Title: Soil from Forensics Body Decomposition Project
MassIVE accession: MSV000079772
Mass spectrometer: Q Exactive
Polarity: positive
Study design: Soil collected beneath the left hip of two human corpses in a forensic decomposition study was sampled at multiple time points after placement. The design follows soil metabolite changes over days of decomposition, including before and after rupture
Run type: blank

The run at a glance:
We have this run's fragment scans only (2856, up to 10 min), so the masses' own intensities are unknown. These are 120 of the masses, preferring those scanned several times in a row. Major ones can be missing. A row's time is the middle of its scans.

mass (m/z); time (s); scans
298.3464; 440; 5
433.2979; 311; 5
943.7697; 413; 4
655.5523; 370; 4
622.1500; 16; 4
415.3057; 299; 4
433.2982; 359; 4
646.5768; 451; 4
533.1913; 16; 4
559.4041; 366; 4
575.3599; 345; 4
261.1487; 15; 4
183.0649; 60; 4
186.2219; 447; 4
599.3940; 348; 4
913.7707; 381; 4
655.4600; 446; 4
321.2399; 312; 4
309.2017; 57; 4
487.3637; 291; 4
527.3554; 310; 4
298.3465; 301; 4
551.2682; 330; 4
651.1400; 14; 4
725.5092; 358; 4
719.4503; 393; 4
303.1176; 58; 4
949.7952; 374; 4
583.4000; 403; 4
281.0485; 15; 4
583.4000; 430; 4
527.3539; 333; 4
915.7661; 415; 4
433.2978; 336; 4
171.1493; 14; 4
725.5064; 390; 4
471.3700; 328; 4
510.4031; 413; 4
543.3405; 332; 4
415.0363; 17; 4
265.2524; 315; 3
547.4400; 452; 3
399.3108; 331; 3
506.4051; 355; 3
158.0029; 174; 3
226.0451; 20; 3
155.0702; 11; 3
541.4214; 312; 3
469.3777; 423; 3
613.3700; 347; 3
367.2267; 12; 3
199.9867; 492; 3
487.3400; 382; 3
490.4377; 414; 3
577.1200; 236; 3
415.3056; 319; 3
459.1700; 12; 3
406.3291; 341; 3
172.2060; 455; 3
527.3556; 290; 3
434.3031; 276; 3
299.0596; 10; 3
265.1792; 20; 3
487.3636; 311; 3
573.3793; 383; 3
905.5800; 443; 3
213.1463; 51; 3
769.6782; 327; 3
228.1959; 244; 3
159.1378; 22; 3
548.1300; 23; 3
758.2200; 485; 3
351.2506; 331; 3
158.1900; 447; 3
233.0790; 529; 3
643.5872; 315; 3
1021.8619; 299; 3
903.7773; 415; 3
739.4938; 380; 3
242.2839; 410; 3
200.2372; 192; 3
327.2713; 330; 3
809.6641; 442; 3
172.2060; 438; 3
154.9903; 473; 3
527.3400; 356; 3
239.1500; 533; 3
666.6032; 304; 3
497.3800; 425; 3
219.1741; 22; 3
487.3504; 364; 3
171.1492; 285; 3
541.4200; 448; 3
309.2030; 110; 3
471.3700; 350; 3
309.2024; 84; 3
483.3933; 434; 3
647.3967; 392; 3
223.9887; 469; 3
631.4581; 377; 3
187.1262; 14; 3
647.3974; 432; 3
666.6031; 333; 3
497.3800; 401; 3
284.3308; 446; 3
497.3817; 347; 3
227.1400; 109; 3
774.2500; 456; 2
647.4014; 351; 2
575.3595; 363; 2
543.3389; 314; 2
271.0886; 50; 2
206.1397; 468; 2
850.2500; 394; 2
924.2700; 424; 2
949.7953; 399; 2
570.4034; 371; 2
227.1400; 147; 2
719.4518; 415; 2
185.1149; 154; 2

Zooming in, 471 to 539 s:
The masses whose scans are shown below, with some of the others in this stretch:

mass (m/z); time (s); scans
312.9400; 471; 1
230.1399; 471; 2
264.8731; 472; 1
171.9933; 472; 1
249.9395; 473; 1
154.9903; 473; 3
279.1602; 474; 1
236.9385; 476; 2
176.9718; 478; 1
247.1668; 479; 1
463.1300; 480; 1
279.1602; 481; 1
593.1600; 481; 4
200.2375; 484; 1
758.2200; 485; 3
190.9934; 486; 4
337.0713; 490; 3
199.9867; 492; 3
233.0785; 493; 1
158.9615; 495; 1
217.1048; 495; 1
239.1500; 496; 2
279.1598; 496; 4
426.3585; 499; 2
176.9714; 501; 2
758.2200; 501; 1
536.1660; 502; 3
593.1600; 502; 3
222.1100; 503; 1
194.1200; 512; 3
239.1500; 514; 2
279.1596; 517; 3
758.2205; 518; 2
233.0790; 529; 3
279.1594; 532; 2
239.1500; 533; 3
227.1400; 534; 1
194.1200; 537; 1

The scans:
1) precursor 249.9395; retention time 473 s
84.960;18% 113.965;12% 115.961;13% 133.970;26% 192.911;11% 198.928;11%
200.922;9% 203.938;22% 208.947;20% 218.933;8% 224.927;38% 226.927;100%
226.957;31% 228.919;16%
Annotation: Likely inorganic or metal-containing ion.

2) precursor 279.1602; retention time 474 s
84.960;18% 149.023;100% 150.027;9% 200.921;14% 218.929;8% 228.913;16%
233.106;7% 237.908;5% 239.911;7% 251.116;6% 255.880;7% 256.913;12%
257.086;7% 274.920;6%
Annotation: Likely formula C16H22O4 ([M+H]+, ion C16H23O4+).
Fragment ions: 149.023 = C8H5O3+

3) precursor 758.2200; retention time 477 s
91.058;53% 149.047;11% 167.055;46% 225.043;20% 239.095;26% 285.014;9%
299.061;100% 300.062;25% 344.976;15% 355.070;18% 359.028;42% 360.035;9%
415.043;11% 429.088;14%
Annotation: Likely siloxane background ion.

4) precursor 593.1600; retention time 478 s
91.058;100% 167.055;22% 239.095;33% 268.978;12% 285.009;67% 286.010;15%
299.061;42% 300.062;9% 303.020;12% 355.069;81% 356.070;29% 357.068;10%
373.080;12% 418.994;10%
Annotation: Likely siloxane background ion.

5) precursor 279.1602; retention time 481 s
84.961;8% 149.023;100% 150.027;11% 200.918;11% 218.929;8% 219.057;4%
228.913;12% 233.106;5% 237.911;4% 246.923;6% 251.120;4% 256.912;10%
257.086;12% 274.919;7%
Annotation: Likely formula C16H22O4 ([M+H]+, ion C16H23O4+).
Fragment ions: 149.023 = C8H5O3+

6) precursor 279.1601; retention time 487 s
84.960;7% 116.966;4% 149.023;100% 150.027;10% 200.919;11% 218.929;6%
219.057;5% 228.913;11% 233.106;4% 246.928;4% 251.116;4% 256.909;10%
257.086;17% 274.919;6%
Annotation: Likely formula C16H22O4 ([M+H]+, ion C16H23O4+).
Fragment ions: 149.023 = C8H5O3+

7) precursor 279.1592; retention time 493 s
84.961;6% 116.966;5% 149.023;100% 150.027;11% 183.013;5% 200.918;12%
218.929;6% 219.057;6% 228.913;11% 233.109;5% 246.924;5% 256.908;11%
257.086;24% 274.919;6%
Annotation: Likely formula C16H22O4 ([M+H]+, ion C16H23O4+).
Fragment ions: 149.023 = C8H5O3+

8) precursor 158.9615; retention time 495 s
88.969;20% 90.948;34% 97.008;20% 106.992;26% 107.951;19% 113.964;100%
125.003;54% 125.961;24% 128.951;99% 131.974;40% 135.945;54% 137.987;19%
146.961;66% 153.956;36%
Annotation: Likely salt cluster ion.

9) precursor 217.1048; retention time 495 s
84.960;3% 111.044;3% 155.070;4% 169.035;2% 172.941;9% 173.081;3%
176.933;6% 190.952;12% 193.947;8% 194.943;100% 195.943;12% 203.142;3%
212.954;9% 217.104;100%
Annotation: Likely inorganic or metal-containing ion. A better scan would help confirm this.

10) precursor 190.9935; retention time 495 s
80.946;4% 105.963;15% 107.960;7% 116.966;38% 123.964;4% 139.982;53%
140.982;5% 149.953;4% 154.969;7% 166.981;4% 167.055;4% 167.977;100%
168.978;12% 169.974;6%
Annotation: Likely inorganic or metal-containing ion.

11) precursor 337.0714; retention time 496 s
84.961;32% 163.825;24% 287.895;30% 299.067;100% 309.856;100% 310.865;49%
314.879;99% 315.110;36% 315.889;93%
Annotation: Likely inorganic or metal-containing ion.

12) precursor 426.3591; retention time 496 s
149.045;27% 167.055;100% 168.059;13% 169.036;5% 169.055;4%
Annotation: Likely siloxane background ion.

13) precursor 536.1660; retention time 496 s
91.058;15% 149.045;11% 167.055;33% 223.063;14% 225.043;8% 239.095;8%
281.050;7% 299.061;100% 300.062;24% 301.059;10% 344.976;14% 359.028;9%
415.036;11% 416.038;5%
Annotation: Likely siloxane background ion.

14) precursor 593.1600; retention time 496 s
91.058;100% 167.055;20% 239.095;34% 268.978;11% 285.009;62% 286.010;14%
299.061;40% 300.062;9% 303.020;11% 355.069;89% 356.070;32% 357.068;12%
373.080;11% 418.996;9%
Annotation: Likely siloxane background ion.

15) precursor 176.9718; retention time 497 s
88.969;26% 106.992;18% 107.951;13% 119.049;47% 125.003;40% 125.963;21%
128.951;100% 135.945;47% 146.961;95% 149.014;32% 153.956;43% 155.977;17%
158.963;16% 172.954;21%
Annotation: Likely inorganic or metal-containing ion.

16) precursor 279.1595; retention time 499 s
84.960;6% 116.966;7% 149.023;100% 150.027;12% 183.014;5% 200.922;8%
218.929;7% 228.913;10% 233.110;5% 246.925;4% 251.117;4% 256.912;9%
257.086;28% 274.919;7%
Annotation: Likely formula C16H22O4 ([M+H]+, ion C16H23O4+).
Fragment ions: 149.023 = C8H5O3+

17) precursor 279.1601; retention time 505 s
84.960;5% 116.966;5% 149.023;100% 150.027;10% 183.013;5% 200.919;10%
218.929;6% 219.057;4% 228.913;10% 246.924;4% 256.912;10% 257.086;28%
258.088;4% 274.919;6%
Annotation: Likely formula C16H22O4 ([M+H]+, ion C16H23O4+).
Fragment ions: 149.023 = C8H5O3+

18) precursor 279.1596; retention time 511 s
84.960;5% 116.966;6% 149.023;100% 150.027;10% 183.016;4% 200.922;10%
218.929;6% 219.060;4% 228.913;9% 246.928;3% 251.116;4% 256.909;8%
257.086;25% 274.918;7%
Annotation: Likely formula C16H22O4 ([M+H]+, ion C16H23O4+). Class: Benzene and substituted derivatives.
Fragment ions: 149.023 = C8H5O3+

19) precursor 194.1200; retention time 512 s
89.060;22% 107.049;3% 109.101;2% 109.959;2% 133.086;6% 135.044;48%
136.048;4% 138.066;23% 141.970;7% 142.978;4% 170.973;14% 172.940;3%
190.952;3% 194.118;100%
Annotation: Ion formula C11H16NO2+; adduct and structure open.
Fragment ions: 107.049 = C7H7O+ (loss of C4H9NO) | 109.101 = C8H13+ (loss of C3H3NO2) | 135.044 = C8H7O2+ (loss of C3H9N) | 194.118 = C11H16NO2+ precursor

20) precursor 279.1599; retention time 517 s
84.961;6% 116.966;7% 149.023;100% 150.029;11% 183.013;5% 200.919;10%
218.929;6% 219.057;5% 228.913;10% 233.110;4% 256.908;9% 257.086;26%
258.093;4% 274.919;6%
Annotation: Likely formula C16H22O4 ([M+H]+, ion C16H23O4+).
Fragment ions: 149.023 = C8H5O3+

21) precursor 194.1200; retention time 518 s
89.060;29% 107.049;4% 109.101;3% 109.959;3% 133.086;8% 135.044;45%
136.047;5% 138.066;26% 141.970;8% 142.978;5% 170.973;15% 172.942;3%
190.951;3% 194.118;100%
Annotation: Ion formula C11H16NO2+; adduct and structure open.
Fragment ions: 107.049 = C7H7O+ (loss of C4H9NO) | 109.101 = C8H13+ (loss of C3H3NO2) | 135.044 = C8H7O2+ (loss of C3H9N) | 194.118 = C11H16NO2+ precursor

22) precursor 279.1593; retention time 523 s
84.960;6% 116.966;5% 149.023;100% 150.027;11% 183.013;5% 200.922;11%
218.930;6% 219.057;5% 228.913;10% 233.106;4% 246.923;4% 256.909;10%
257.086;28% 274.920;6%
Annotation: Likely formula C16H22O4 ([M+H]+, ion C16H23O4+).
Fragment ions: 149.023 = C8H5O3+

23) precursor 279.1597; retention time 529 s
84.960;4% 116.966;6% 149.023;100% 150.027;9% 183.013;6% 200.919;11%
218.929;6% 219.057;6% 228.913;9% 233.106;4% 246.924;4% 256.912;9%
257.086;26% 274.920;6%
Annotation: Likely formula C16H22O4 ([M+H]+, ion C16H23O4+). Class: Benzene and substituted derivatives.
Fragment ions: 149.023 = C8H5O3+

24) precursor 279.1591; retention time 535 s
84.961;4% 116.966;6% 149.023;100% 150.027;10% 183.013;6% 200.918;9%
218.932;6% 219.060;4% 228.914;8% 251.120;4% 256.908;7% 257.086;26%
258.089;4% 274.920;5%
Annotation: Likely formula C16H22O4 ([M+H]+, ion C16H23O4+).
Fragment ions: 149.023 = C8H5O3+

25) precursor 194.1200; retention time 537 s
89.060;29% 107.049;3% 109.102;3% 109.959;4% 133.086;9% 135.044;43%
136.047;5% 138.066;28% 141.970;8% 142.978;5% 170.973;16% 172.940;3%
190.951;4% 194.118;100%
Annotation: Ion formula C11H16NO2+; adduct and structure open.
Fragment ions: 107.049 = C7H7O+ (loss of C4H9NO) | 109.102 = C8H13+ (loss of C3H3NO2) | 135.044 = C8H7O2+ (loss of C3H9N) | 194.118 = C11H16NO2+ precursor

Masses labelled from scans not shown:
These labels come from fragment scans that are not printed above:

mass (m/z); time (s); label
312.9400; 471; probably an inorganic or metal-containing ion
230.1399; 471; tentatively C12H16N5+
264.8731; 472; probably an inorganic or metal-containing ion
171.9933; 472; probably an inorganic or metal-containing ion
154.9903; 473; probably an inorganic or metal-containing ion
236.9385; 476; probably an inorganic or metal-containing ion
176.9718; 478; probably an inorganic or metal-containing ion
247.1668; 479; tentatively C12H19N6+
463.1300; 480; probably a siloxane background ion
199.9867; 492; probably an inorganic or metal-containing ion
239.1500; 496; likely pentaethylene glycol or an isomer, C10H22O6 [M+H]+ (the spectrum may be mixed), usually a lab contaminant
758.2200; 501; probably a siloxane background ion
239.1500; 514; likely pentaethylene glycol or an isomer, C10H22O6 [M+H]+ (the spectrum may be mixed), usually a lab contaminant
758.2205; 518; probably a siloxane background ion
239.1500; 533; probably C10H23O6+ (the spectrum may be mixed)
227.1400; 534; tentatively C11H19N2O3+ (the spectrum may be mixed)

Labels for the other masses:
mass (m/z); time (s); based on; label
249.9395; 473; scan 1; probably an inorganic or metal-containing ion
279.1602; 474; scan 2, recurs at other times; probably C16H22O4 [M+H]+ (perhaps background, or a peak's tail)
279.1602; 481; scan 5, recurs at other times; probably C16H22O4 [M+H]+ (perhaps background, or a peak's tail)
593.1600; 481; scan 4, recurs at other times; probably a siloxane background ion (perhaps background, or a peak's tail)
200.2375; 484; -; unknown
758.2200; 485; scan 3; probably a siloxane background ion
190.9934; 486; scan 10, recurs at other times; probably an inorganic or metal-containing ion (perhaps background, or a peak's tail)
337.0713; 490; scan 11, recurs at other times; probably an inorganic or metal-containing ion (perhaps background, or a peak's tail)
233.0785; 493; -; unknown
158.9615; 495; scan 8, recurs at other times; probably a salt cluster ion (perhaps background, or a peak's tail)
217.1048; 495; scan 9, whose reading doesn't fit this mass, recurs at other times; unknown (perhaps background, or a peak's tail)
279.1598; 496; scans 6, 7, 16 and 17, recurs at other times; probably C16H22O4 [M+H]+ (perhaps background, or a peak's tail)
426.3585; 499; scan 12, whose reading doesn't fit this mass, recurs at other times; unknown (perhaps background, or a peak's tail)
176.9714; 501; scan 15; probably an inorganic or metal-containing ion
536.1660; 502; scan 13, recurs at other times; probably a siloxane background ion (perhaps background, or a peak's tail)
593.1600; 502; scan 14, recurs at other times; probably a siloxane background ion (perhaps background, or a peak's tail)
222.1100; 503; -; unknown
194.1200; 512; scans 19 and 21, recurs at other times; C11H16NO2+ (perhaps background, or a peak's tail)
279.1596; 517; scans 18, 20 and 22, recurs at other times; probably C16H22O4 [M+H]+ (perhaps background, or a peak's tail)
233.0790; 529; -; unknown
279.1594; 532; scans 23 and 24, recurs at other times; probably C16H22O4 [M+H]+ (perhaps background, or a peak's tail)
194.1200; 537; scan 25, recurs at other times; C11H16NO2+ (perhaps background, or a peak's tail)